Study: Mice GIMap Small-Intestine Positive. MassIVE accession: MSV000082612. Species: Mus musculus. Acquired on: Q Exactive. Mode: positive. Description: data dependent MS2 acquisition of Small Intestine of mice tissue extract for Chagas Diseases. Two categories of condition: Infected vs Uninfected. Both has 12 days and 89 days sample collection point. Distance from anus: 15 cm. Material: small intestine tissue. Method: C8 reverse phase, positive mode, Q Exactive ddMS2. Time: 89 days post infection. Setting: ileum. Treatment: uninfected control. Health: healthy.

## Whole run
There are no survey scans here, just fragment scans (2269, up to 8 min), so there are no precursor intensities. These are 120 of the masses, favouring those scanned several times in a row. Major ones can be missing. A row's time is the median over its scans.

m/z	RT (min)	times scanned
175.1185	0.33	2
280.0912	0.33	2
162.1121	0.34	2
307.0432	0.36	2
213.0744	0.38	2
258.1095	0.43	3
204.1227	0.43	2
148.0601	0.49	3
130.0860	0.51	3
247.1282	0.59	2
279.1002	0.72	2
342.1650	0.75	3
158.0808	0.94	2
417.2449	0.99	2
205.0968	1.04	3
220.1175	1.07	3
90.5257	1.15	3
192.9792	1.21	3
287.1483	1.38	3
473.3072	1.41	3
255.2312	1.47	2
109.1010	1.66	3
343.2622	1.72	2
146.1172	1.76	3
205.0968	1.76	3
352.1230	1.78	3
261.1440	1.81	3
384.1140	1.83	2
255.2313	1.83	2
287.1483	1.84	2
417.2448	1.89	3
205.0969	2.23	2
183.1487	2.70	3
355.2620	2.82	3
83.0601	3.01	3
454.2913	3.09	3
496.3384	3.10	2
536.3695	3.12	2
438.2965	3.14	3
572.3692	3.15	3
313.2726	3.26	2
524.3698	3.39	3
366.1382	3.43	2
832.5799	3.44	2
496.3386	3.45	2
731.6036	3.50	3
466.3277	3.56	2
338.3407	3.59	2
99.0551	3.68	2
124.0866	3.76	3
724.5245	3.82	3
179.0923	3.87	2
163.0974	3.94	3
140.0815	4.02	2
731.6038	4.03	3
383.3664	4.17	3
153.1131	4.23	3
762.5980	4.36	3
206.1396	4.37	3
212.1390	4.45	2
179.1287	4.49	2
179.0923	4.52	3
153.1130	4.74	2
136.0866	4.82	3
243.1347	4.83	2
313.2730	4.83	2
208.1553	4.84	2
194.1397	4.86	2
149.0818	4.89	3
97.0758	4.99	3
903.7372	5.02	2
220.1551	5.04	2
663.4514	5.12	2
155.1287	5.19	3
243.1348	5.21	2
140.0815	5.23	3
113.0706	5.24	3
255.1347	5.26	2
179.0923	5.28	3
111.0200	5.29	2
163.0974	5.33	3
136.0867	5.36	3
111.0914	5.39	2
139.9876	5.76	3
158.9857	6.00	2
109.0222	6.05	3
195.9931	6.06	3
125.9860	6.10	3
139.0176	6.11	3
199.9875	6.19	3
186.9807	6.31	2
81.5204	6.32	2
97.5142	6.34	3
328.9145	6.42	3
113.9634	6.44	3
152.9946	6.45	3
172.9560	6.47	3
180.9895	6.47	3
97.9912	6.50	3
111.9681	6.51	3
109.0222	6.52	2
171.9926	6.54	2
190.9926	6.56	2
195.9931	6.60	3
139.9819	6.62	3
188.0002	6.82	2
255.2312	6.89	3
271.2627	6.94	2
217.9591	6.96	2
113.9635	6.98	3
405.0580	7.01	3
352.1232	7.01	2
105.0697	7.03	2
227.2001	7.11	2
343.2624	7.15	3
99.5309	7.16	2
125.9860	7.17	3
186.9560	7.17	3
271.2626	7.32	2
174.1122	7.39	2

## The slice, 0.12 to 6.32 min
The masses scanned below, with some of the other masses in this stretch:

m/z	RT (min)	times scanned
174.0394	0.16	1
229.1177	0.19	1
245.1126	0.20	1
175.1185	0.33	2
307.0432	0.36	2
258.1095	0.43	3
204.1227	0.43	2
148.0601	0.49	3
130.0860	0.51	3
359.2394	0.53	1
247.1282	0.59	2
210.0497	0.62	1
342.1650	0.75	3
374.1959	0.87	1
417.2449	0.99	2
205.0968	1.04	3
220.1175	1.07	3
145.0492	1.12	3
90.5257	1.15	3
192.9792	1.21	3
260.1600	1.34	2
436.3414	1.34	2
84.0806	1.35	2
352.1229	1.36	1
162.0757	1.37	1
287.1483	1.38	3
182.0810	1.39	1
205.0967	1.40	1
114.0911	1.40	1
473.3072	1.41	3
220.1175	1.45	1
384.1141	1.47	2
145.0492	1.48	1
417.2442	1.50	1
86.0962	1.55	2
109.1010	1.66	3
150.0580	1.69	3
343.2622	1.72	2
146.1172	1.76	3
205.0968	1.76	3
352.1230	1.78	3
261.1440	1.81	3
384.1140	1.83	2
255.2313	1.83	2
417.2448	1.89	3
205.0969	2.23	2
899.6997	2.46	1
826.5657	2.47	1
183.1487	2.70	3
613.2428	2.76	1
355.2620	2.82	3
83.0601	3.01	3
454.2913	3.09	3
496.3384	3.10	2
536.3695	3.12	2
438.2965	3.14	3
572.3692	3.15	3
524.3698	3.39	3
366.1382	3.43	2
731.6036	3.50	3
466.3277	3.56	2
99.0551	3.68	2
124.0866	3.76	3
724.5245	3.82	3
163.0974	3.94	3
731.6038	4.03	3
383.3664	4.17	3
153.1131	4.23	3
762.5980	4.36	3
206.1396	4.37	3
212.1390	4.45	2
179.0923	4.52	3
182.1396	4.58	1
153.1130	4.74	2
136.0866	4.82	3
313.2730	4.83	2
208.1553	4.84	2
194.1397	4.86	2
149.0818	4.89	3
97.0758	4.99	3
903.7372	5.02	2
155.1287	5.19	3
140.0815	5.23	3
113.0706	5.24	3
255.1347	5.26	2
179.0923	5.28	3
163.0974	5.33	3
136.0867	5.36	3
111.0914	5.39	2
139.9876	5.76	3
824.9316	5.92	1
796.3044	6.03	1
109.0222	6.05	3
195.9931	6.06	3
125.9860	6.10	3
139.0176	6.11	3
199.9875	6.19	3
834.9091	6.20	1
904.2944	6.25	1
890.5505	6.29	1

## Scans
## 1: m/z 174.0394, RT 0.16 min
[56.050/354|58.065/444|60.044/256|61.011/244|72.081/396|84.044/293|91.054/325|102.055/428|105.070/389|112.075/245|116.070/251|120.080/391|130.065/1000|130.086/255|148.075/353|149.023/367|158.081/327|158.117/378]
Ion formula probably C6H8NO5+. Much of the strong signal is not assigned to this ion.

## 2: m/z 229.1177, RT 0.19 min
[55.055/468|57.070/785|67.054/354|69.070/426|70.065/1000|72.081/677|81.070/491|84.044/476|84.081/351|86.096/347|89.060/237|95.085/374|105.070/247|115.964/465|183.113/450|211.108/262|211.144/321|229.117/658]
Likely formula C10H16N2O4 ([M+H]+, ion C10H17N2O4+). Estimated probability 0.73.
Annotated peaks: 229.117 = C10H17N2O4+ precursor; 183.113 = C9H15N2O2+ (CH2O2 lost); 105.070 = C8H9+; 95.085 = C7H11+; 89.060 = C4H9O2+; 86.096 = C5H12N+; 84.081 = C5H10N+; 84.044 = C4H6NO+; 81.070 = C6H9+; 72.081 = C4H10N+; 70.065 = C4H8N+; 69.070 = C5H9+; 67.054 = C5H7+; 57.070 = C4H9+; 55.055 = C4H7+

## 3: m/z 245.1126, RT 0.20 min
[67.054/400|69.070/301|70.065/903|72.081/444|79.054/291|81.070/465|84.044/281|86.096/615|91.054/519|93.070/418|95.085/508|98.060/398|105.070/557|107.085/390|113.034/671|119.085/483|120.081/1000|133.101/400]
Ion formula probably C10H17N2O5+. Estimated probability 0.54.
Annotated peaks: 120.081 = C8H10N+; 119.085 = C9H11+; 113.034 = C4H5N2O2+; 107.085 = C8H11+; 105.070 = C8H9+; 98.060 = C5H8NO+; 95.085 = C7H11+; 93.070 = C7H9+; 91.054 = C7H7+; 86.096 = C5H12N+; 84.044 = C4H6NO+; 81.070 = C6H9+; 79.054 = C6H7+; 72.081 = C4H10N+; 70.065 = C4H8N+; 69.070 = C5H9+; 67.054 = C5H7+

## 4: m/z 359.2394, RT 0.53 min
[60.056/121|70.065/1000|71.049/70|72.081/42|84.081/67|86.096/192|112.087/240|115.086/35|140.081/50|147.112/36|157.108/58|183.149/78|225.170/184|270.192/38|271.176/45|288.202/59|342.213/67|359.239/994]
Likely formula C15H30N6O4 ([M+H]+, ion C15H31N6O4+). Estimated probability 0.99. Likely class: Polypeptides.
Possible structures for C15H30N6O4 [M+H]+ (probability): Arg-Leu-Ala, CC(C)CC(NC(=O)C(N)CCCN=C(N)N)C(=O)NC(C)C(=O)O (0.16); Arg-Ile-Ala, CCC(C)C(NC(=O)C(N)CCCN=C(N)N)C(=O)NC(C)C(=O)O (0.09); not listed (0.75)
Annotated peaks: 359.239 = C15H31N6O4+ precursor; 342.213 = C15H28N5O4+ (NH3 lost); 288.202 = C12H26N5O3+ (C3H5NO lost); 271.176 = C12H23N4O3+ (C3H8N2O lost); 225.170 = C11H21N4O+; 183.149 = C10H19N2O+; 157.108 = C6H13N4O+; 140.081 = C6H10N3O+; 112.087 = C5H10N3+; 86.096 = C5H12N+; 84.081 = C5H10N+; 72.081 = C4H10N+; 71.049 = C4H7O+; 70.065 = C4H8N+

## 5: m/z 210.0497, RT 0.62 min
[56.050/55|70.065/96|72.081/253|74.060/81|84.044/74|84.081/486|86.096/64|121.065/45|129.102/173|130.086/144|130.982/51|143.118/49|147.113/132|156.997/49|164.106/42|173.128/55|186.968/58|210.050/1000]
By mass alone: 84.044 C4H6NO+, 74.060 C3H8NO+, 56.050 C3H6N+.

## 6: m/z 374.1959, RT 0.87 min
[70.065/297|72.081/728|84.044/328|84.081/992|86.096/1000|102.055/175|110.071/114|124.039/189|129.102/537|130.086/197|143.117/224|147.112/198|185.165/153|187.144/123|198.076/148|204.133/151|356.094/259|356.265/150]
By mass alone: 147.112 C6H15N2O2+, 143.117 C7H15N2O+, 130.086 C6H12NO2+, 129.102 C6H13N2O+, 124.039 C6H6NO2+, 110.071 C5H8N3+, 102.055 C4H8NO2+, 86.096 C5H12N+, 84.081 C5H10N+, 84.044 C4H6NO+, 72.081 C4H10N+, 70.065 C4H8N+.

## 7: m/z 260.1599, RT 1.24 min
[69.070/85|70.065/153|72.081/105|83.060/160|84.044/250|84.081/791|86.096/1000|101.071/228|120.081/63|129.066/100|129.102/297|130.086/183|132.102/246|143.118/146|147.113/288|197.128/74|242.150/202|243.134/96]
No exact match. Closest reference: Lysylproline, NCCCCC(N)C(=O)N1CCCC1C(=O)O ([M+H]+ 244.1656), shifted by +15.9949 (+O). 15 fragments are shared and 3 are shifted. Likely C11H21N3O4, observed as [M+H]+. The formula is firmer than the structure.
Annotated peaks: 243.134 = C11H19N2O4+ (NH3 lost); 242.150 = C11H20N3O3+ (H2O lost); 147.113 = C6H15N2O2+; 143.118 = C7H15N2O+; 132.102 = C6H14NO2+; 130.086 = C6H12NO2+; 129.102 = C6H13N2O+; 86.096 = C5H12N+; 84.081 = C5H10N+; 84.044 = C4H6NO+; 72.081 = C4H10N+; 70.065 = C4H8N+; 69.070 = C5H9+

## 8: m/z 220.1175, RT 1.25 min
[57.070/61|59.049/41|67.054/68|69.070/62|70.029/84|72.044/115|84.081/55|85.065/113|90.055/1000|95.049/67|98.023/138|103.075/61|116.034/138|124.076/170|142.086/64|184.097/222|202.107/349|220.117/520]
Putatively pantothenic acid (C9H17NO5, [M+H]+): C(CC(=O)O)NC(=O)C(O)C(C)(C)CO. Class: Organooxygen compounds.
Annotated peaks: 220.117 = C9H18NO5+ precursor; 202.107 = C9H16NO4+ (H2O lost); 184.097 = C9H14NO3+ (2 H2O lost); 142.086 = C7H12NO2+ (C2H6O3 lost); 124.076 = C7H10NO+; 116.034 = C4H6NO3+ (piece *C(=O)NCCC(=O)O); 103.075 = C5H11O2+ (piece *C(O)C(C)(C)CO); 98.023 = C4H4NO2+; 95.049 = C6H7O+; 90.055 = C3H8NO2+; 85.065 = C5H9O+; 72.044 = C3H6NO+; 70.029 = C3H4NO+; 69.070 = C5H9+; 67.054 = C5H7+; 59.049 = C3H7O+; 57.070 = C4H9+

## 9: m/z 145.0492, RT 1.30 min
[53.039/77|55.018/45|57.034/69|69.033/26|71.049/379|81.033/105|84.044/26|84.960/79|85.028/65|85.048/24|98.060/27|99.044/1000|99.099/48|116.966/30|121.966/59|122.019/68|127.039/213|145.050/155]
The ion is C6H9O4+. Estimated probability 1.00.
Annotated peaks: 145.050 = C6H9O4+ precursor; 127.039 = C6H7O3+ (H2O lost); 99.044 = C5H7O2+ (CH2O2 lost); 85.028 = C4H5O2+ (C2H4O2 lost); 81.033 = C5H5O+ (CH2O2 + H2O lost); 71.049 = C4H7O+ (C2H2O3 lost); 57.034 = C3H5O+ (C3H4O3 lost); 55.018 = C3H3O+ (C3H6O3 lost); 53.039 = C4H5+ (C2H4O4 lost)

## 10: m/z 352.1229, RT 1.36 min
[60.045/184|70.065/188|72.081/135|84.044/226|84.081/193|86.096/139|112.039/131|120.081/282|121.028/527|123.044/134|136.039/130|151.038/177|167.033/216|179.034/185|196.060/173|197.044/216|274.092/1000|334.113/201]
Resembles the [M+H]+ spectrum of Aceneuramic acid (CC(=O)NC(C(O)CC(=O)C(=O)O)C(O)C(O)C(O)CO, m/z 310.1133); the precursor differs by +C2H2O. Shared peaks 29, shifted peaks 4. That gives C13H21NO10 ([M+H]+). The formula is firmer than the structure.
Annotated peaks: 334.113 = C13H20NO9+ (H2O lost); 274.092 = C11H16NO7+ (C2H6O3 lost); 179.034 = C9H7O4+; 167.033 = C8H7O4+; 151.038 = C8H7O3+; 136.039 = C7H6NO2+; 123.044 = C7H7O2+; 121.028 = C7H5O2+; 112.039 = C5H6NO2+; 84.044 = C4H6NO+; 60.045 = C2H6NO+

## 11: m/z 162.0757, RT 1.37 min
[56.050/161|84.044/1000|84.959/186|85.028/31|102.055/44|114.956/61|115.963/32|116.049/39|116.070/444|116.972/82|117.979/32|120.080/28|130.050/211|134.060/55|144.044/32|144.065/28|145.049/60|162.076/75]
Formula C6H11NO4, ion [M+H]+. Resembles Glutamic acid gamma methyl ester (COC(=O)CCC(N)C(=O)O) but not peak for peak; possibly an isomer.
Annotated peaks: 162.076 = C6H12NO4+ precursor; 145.049 = C6H9O4+ (NH3 lost); 144.065 = C6H10NO3+ (H2O lost); 130.050 = C5H8NO3+ (CH4O lost); 116.070 = C5H10NO2+ (CH2O2 lost); 102.055 = C4H8NO2+ (C2H4O2 lost); 85.028 = C4H5O2+ (C2H7NO2 lost); 84.044 = C4H6NO+ (C2H6O3 lost); 56.050 = C3H6N+

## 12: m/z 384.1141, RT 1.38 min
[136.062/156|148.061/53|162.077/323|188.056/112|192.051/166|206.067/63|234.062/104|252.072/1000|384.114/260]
Level 2: S-N6-succinyladenosine | C14H17N5O8 | [M+H]+ | O=C(O)CC(Nc1ncnc2c1ncn2C1OC(CO)C(O)C1O)C(=O)O.
Annotated peaks: 384.114 = C14H18N5O8+ precursor; 252.072 = C9H10N5O4+ (piece *n1cnc2c(NC(CC(=O)O)C(=O)O)ncnc21); 234.062 = C9H8N5O3+; 206.067 = C8H8N5O2+; 192.051 = C7H6N5O2+; 188.056 = C8H6N5O+; 162.077 = C7H8N5+; 148.061 = C6H6N5+; 136.062 = C5H6N5+ protonated adenine

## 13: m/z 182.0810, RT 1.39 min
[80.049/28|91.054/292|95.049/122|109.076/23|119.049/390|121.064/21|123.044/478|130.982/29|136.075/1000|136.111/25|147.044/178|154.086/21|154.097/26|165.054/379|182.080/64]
[M+H]+, C9H11NO3, c1cc(CC(N)C(=O)O)ccc1O, Tyrosine [level 2]. Belongs to Organic acids and derivatives / Carboxylic acids and derivatives.
Annotated peaks: 182.080 = C9H12NO3+ precursor; 165.054 = C9H9O3+ (NH3 lost); 147.044 = C9H7O2+ (H2O + NH3 lost); 136.075 = C8H10NO+ (CH2O2 lost); 123.044 = C7H7O2+ (C2H5NO lost); 121.064 = C8H9O+ (CH3NO2 lost); 119.049 = C8H7O+ (CH5NO2 lost); 95.049 = C6H7O+ (C3H5NO2 lost); 91.054 = C7H7+ (C2H5NO3 lost)

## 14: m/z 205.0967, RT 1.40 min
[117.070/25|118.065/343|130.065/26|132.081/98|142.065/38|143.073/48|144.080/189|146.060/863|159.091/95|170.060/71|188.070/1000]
Putatively Tryptophan (C11H12N2O2, [M+H]+): NC(Cc1c[nH]c2ccccc12)C(=O)O. (Organoheterocyclic compounds / Indoles and derivatives).
Annotated peaks: 188.070 = C11H10NO2+ (NH3 lost); 170.060 = C11H8NO+ (H2O + NH3 lost); 159.091 = C10H11N2+ tryptophan immonium; 146.060 = C9H8NO+ (C2H5NO lost); 144.080 = C10H10N+ (CH3NO2 lost); 142.065 = C10H8N+ (CH5NO2 lost); 132.081 = C9H10N+ (piece *Cc1c[nH]c2ccccc12); 130.065 = C9H8N+ indolylmethyl (quinolinium); 118.065 = C8H8N+ (piece *c1c[nH]c2ccccc12); 117.070 = C9H9+ (C2H4N2O2 lost)

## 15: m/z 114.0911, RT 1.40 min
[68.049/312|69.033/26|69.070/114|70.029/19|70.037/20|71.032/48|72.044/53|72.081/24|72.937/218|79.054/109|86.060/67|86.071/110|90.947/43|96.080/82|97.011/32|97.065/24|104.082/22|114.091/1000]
The ion is C6H12NO+. Possibly formed in the source. Estimated probability 1.00.
Annotated peaks: 114.091 = C6H12NO+ precursor; 97.065 = C6H9O+ (NH3 lost); 96.080 = C6H10N+ (H2O lost); 86.060 = C4H8NO+ (C2H4 lost); 79.054 = C6H7+ (H2O + NH3 lost); 72.081 = C4H10N+ (C2H2O lost); 72.044 = C3H6NO+ (C3H6 lost); 70.029 = C3H4NO+ (C3H8 lost); 69.070 = C5H9+ (CH3NO lost); 69.033 = C4H5O+ (C2H7N lost); 68.049 = C4H6N+ (C2H6O lost)

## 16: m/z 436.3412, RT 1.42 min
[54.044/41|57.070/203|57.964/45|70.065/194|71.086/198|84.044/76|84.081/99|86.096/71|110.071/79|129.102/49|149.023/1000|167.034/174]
Likely formula C26H42O4 ([M+NH4]+, ion C26H46NO4+). Estimated probability 0.99.
Annotated peaks: 167.034 = C8H7O4+; 149.023 = C8H5O3+; 71.086 = C5H11+; 57.070 = C4H9+

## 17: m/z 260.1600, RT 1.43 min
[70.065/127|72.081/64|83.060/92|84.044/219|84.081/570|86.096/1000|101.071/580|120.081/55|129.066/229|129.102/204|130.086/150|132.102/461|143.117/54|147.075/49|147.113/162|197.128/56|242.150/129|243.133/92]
Likely formula C11H21N3O4 ([M+H]+, ion C11H22N3O4+). Estimated probability 0.97. Likely class: Carboxylic acids and derivatives.
Annotated peaks: 243.133 = C11H19N2O4+ (NH3 lost); 242.150 = C11H20N3O3+ (H2O lost); 197.128 = C10H17N2O2+ (CH5NO2 lost); 147.113 = C6H15N2O2+; 147.075 = C5H11N2O3+; 143.117 = C7H15N2O+; 132.102 = C6H14NO2+; 130.086 = C6H12NO2+; 129.102 = C6H13N2O+; 129.066 = C5H9N2O2+; 120.081 = C8H10N+; 101.071 = C4H9N2O+; 86.096 = C5H12N+; 84.081 = C5H10N+; 84.044 = C4H6NO+; 83.060 = C4H7N2+; 72.081 = C4H10N+; 70.065 = C4H8N+

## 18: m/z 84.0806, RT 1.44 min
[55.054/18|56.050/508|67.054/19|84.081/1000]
The ion is C5H10N+. Estimated probability 1.00.
Annotated peaks: 84.081 = C5H10N+ precursor; 56.050 = C3H6N+ (C2H4 lost)

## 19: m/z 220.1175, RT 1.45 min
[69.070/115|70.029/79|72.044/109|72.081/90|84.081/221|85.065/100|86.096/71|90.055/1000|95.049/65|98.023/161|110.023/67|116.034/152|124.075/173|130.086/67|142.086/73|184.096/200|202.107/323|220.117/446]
Level 2: pantothenic acid | C9H17NO5 | [M+H]+ | OC(=O)CCNC(=O)C(O)C(C)(C)CO.
Annotated peaks: 220.117 = C9H18NO5+ precursor; 202.107 = C9H16NO4+ (H2O lost); 184.096 = C9H14NO3+ (2 H2O lost); 142.086 = C7H12NO2+ (C2H6O3 lost); 130.086 = C6H12NO2+ (C3H6O3 lost); 124.075 = C7H10NO+; 116.034 = C4H6NO3+ (piece *C(=O)NCCC(=O)O); 98.023 = C4H4NO2+; 95.049 = C6H7O+; 90.055 = C3H8NO2+; 86.096 = C5H12N+; 85.065 = C5H9O+; 72.044 = C3H6NO+; 70.029 = C3H4NO+; 69.070 = C5H9+

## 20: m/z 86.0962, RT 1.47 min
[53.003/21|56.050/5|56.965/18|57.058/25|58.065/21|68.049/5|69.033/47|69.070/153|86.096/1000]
The ion is C5H12N+. Possibly formed in the source. Estimated probability 1.00.
Annotated peaks: 86.096 = C5H12N+ precursor; 69.070 = C5H9+ (NH3 lost); 58.065 = C3H8N+ (C2H4 lost)

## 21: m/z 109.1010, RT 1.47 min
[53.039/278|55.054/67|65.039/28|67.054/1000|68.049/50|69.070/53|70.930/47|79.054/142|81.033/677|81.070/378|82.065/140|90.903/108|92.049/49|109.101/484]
The ion is C8H13+. Possibly formed in the source. Estimated probability 1.00.
Annotated peaks: 109.101 = C8H13+ precursor; 81.070 = C6H9+ (C2H4 lost); 79.054 = C6H7+ (C2H6 lost); 69.070 = C5H9+ (C3H4 lost); 67.054 = C5H7+ (C3H6 lost); 55.054 = C4H7+ (C4H6 lost); 53.039 = C4H5+ (C4H8 lost)

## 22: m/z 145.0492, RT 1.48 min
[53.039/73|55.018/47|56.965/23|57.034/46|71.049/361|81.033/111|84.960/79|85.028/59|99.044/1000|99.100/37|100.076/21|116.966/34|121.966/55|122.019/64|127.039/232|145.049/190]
The ion is C6H9O4+. Estimated probability 1.00.
Annotated peaks: 145.049 = C6H9O4+ precursor; 127.039 = C6H7O3+ (H2O lost); 99.044 = C5H7O2+ (CH2O2 lost); 85.028 = C4H5O2+ (C2H4O2 lost); 81.033 = C5H5O+ (CH2O2 + H2O lost); 71.049 = C4H7O+ (C2H2O3 lost); 57.034 = C3H5O+ (C3H4O3 lost); 55.018 = C3H3O+ (C3H6O3 lost); 53.039 = C4H5+ (C2H4O4 lost)

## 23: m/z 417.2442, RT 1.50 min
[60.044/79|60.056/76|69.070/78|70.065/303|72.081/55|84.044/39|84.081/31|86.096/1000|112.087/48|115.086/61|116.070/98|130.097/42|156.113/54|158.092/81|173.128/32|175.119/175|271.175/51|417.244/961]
Likely formula C17H32N6O6 ([M+H]+, ion C17H33N6O6+). Estimated probability 1.00. Likely class: Polypeptides.
Annotated peaks: 417.244 = C17H33N6O6+ precursor; 271.175 = C12H23N4O3+; 175.119 = C6H15N4O2+; 158.092 = C6H12N3O2+; 156.113 = C7H14N3O+; 130.097 = C5H12N3O+; 116.070 = C5H10NO2+; 115.086 = C5H11N2O+; 112.087 = C5H10N3+; 86.096 = C5H12N+; 72.081 = C4H10N+; 70.065 = C4H8N+; 69.070 = C5H9+; 60.044 = C2H6NO+

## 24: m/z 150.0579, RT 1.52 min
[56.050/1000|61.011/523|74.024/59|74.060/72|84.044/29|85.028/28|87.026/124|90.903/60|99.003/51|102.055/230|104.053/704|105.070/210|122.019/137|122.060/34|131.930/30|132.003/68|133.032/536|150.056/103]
Methionine, C5H11NO2S, [M+H]+, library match (level 2). SMILES CSCCC(N)C(=O)O. Compound class: Organic acids and derivatives > Carboxylic acids and derivatives.
Annotated peaks: 150.056 = C5H12NO2S+ precursor; 133.032 = C5H9O2S+ (NH3 lost); 104.053 = C4H10NS+ (CH2O2 lost); 102.055 = C4H8NO2+ (CH4S lost); 87.026 = C4H7S+ (CH5NO2 lost); 85.028 = C4H5O2+; 84.044 = C4H6NO+; 74.060 = C3H8NO+ (C2H4OS lost); 74.024 = C2H4NO2+ (C3H8S lost); 61.011 = C2H5S+ (C3H7NO2 lost); 56.050 = C3H6N+ (C2H6O2S lost)

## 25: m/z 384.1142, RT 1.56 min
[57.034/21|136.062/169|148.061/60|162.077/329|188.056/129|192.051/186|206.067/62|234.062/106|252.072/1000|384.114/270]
Putatively S-N6-succinyladenosine (C14H17N5O8, [M+H]+): O1C(CO)C(O)C(O)C1n1cnc2c(NC(CC(=O)O)C(=O)O)ncnc21. Compound class: Nucleosides, nucleotides, and analogues > Purine nucleosides.
Annotated peaks: 384.114 = C14H18N5O8+ precursor; 252.072 = C9H10N5O4+ (piece *n1cnc2c(NC(CC(=O)O)C(=O)O)ncnc21); 234.062 = C9H8N5O3+; 206.067 = C8H8N5O2+; 192.051 = C7H6N5O2+; 188.056 = C8H6N5O+; 162.077 = C7H8N5+; 148.061 = C6H6N5+; 136.062 = C5H6N5+ protonated adenine

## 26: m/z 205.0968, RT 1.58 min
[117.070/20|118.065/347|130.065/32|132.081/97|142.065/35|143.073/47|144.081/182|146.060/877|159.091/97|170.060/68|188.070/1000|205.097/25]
Tryptophan, C11H12N2O2, [M+H]+, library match (level 2). SMILES NC(Cc1c[nH]c2ccccc12)C(=O)O No standard was run, so an isomer is possible.
Annotated peaks: 205.097 = C11H13N2O2+ precursor; 188.070 = C11H10NO2+ (NH3 lost); 170.060 = C11H8NO+ (H2O + NH3 lost); 159.091 = C10H11N2+ tryptophan immonium; 146.060 = C9H8NO+ (C2H5NO lost); 144.081 = C10H10N+ (CH3NO2 lost); 142.065 = C10H8N+ (CH5NO2 lost); 132.081 = C9H10N+ (piece *Cc1c[nH]c2ccccc12); 130.065 = C9H8N+ indolylmethyl (quinolinium); 118.065 = C8H8N+ (piece *c1c[nH]c2ccccc12); 117.070 = C9H9+ (C2H4N2O2 lost)

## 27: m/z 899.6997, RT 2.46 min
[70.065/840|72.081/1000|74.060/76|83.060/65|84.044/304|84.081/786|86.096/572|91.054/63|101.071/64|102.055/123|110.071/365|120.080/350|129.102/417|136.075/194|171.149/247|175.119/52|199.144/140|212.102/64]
By mass alone: 171.149 C9H19N2O+, 136.075 C8H10NO+, 129.102 C6H13N2O+, 120.080 C8H10N+, 110.071 C5H8N3+, 102.055 C4H8NO2+, 101.071 C4H9N2O+, 91.054 C7H7+, 86.096 C5H12N+, 84.081 C5H10N+, 84.044 C4H6NO+, 83.060 C4H7N2+, 74.060 C3H8NO+, 72.081 C4H10N+, 70.065 C4H8N+.

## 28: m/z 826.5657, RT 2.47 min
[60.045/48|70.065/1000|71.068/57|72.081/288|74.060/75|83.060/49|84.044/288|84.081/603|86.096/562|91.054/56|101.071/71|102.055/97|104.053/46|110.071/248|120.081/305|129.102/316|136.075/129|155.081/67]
By mass alone: 155.081 C7H11N2O2+, 136.075 C8H10NO+, 129.102 C6H13N2O+, 120.081 C8H10N+, 110.071 C5H8N3+, 102.055 C4H8NO2+, 101.071 C4H9N2O+, 91.054 C7H7+, 86.096 C5H12N+, 84.081 C5H10N+, 84.044 C4H6NO+, 74.060 C3H8NO+, 72.081 C4H10N+, 70.065 C4H8N+.

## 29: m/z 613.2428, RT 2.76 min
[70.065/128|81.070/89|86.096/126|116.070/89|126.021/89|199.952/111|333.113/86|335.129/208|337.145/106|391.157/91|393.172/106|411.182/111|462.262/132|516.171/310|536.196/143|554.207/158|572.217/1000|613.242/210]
Formula candidates: C27H42N4O8PS+ 0.11. By mass alone: 116.070 C5H10NO2+, 86.096 C5H12N+, 81.070 C6H9+, 70.065 C4H8N+.

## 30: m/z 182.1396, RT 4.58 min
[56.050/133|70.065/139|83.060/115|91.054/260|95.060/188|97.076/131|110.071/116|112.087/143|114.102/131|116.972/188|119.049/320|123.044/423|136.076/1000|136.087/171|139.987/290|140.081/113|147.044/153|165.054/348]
Ion formula probably C8H16N5+. This ion alone may not settle the call.

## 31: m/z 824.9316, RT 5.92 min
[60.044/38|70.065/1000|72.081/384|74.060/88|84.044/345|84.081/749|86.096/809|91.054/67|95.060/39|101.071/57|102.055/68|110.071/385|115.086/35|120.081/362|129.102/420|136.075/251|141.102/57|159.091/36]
By mass alone: 141.102 C7H13N2O+, 136.075 C8H10NO+, 129.102 C6H13N2O+, 120.081 C8H10N+, 110.071 C5H8N3+, 102.055 C4H8NO2+, 101.071 C4H9N2O+, 91.054 C7H7+, 86.096 C5H12N+, 84.081 C5H10N+, 84.044 C4H6NO+, 74.060 C3H8NO+, 72.081 C4H10N+, 70.065 C4H8N+.

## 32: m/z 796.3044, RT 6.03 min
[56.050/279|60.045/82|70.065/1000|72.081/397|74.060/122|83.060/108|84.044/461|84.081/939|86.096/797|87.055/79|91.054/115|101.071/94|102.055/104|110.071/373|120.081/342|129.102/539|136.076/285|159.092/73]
By mass alone: 159.092 C10H11N2+, 136.076 C8H10NO+, 129.102 C6H13N2O+, 120.081 C8H10N+, 110.071 C5H8N3+, 102.055 C4H8NO2+, 101.071 C4H9N2O+, 91.054 C7H7+, 87.055 C3H7N2O+, 86.096 C5H12N+, 84.081 C5H10N+, 84.044 C4H6NO+, 83.060 C4H7N2+, 74.060 C3H8NO+, 72.081 C4H10N+, 70.065 C4H8N+, 60.045 C2H6NO+, 56.050 C3H6N+.

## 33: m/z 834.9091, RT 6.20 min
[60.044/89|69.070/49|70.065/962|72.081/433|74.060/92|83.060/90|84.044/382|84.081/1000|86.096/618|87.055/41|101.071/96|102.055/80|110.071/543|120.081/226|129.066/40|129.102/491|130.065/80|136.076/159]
By mass alone: 136.076 C8H10NO+, 130.065 C9H8N+, 129.102 C6H13N2O+, 120.081 C8H10N+, 110.071 C5H8N3+, 102.055 C4H8NO2+, 101.071 C4H9N2O+, 86.096 C5H12N+, 84.081 C5H10N+, 84.044 C4H6NO+, 83.060 C4H7N2+, 74.060 C3H8NO+, 72.081 C4H10N+, 70.065 C4H8N+, 60.044 C2H6NO+.

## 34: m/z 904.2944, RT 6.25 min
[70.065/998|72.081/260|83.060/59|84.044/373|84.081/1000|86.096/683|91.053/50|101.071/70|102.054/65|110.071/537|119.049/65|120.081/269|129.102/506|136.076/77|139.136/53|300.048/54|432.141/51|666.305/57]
By mass alone: 136.076 C8H10NO+, 129.102 C6H13N2O+, 120.081 C8H10N+, 110.071 C5H8N3+, 102.054 C4H8NO2+, 101.071 C4H9N2O+, 86.096 C5H12N+, 84.081 C5H10N+, 84.044 C4H6NO+, 83.060 C4H7N2+, 72.081 C4H10N+, 70.065 C4H8N+.

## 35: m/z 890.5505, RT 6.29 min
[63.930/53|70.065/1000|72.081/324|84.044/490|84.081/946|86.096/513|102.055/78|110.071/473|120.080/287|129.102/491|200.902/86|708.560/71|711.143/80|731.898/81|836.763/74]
By mass alone: 129.102 C6H13N2O+, 120.080 C8H10N+, 110.071 C5H8N3+, 102.055 C4H8NO2+, 86.096 C5H12N+, 84.081 C5H10N+, 84.044 C4H6NO+, 72.081 C4H10N+, 70.065 C4H8N+.

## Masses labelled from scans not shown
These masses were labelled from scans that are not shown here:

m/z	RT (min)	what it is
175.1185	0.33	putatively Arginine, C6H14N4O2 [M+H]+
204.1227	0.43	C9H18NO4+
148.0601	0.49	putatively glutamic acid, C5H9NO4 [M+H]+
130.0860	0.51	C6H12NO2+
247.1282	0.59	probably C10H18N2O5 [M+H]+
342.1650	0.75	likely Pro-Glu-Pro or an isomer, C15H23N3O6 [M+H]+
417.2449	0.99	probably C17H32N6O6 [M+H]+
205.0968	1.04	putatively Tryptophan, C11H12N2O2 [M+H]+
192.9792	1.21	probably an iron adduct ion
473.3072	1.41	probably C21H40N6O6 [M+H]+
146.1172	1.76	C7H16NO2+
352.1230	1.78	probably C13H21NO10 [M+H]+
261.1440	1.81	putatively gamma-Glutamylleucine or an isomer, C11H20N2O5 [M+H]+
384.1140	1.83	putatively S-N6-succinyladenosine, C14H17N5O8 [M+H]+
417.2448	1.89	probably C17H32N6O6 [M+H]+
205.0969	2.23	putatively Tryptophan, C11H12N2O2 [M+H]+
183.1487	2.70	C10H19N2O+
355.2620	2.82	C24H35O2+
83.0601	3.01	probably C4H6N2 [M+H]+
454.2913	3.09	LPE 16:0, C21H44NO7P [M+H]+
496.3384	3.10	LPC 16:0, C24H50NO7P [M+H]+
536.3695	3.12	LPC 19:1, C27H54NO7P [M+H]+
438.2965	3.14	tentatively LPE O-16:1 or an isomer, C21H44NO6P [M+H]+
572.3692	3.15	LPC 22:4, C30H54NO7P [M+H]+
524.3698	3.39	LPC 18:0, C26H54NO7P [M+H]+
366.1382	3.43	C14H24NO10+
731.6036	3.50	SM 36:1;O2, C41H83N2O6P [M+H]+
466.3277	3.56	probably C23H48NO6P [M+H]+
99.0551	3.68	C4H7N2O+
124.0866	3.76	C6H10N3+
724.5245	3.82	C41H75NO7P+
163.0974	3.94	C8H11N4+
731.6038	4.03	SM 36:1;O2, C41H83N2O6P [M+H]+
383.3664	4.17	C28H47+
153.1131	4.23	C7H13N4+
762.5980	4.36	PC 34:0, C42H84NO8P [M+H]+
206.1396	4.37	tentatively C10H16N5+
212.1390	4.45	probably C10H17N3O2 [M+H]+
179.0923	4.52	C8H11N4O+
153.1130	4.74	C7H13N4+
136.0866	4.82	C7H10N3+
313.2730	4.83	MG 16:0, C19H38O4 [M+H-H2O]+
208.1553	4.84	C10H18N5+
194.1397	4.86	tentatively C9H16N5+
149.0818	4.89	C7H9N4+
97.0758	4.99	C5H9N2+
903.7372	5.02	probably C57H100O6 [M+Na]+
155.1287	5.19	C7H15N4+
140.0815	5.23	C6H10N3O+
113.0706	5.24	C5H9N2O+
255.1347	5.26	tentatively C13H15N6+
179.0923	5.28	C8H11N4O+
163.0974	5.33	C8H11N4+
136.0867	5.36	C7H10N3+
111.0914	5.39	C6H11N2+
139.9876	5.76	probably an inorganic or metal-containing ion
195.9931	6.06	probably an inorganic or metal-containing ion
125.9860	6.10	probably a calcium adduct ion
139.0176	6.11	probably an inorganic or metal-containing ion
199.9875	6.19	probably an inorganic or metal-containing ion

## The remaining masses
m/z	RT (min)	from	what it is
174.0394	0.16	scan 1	tentatively C6H8NO5+ (the spectrum may be mixed)
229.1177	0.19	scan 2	probably C10H16N2O4 [M+H]+
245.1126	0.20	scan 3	tentatively C10H17N2O5+
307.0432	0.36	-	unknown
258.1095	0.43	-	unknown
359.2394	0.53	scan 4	probably C15H30N6O4 [M+H]+
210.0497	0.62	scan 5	unknown
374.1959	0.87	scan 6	unknown
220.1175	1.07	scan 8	putatively pantothenic acid, C9H17NO5 [M+H]+
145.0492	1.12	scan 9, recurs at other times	C6H9O4+ (perhaps background, or a peak's tail)
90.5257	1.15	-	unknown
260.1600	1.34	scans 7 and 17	probably C11H21N3O4 [M+H]+
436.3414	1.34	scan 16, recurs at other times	probably C26H42O4 [M+NH4]+ (perhaps background, or a peak's tail)
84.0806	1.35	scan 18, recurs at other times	C5H10N+ (perhaps background, or a peak's tail)
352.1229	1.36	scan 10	probably C13H21NO10 [M+H]+
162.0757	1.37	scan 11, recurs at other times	tentatively Glutamic acid gamma methyl ester or an isomer, C6H11NO4 [M+H]+ (perhaps background, or a peak's tail)
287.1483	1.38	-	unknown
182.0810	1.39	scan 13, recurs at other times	putatively Tyrosine, C9H11NO3 [M+H]+ (perhaps background, or a peak's tail)
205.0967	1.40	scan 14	putatively Tryptophan, C11H12N2O2 [M+H]+
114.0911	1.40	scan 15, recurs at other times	C6H12NO+ (perhaps background, or a peak's tail)
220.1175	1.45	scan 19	putatively pantothenic acid, C9H17NO5 [M+H]+
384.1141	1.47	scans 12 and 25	putatively S-N6-succinyladenosine, C14H17N5O8 [M+H]+
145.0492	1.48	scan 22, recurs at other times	C6H9O4+ (perhaps background, or a peak's tail)
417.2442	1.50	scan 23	probably C17H32N6O6 [M+H]+
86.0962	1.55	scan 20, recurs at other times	C5H12N+ (perhaps background, or a peak's tail)
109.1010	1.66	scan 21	C8H13+
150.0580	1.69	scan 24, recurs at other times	putatively Methionine, C5H11NO2S [M+H]+ (perhaps background, or a peak's tail)
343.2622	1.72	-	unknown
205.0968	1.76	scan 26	putatively Tryptophan, C11H12N2O2 [M+H]+
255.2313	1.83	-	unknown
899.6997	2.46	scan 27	unknown
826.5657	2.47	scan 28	unknown
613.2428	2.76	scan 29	unknown
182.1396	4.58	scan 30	tentatively C8H16N5+
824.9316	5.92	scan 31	unknown
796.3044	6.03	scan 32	unknown
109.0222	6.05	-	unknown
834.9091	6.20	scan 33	unknown
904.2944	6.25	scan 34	unknown
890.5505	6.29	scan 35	unknown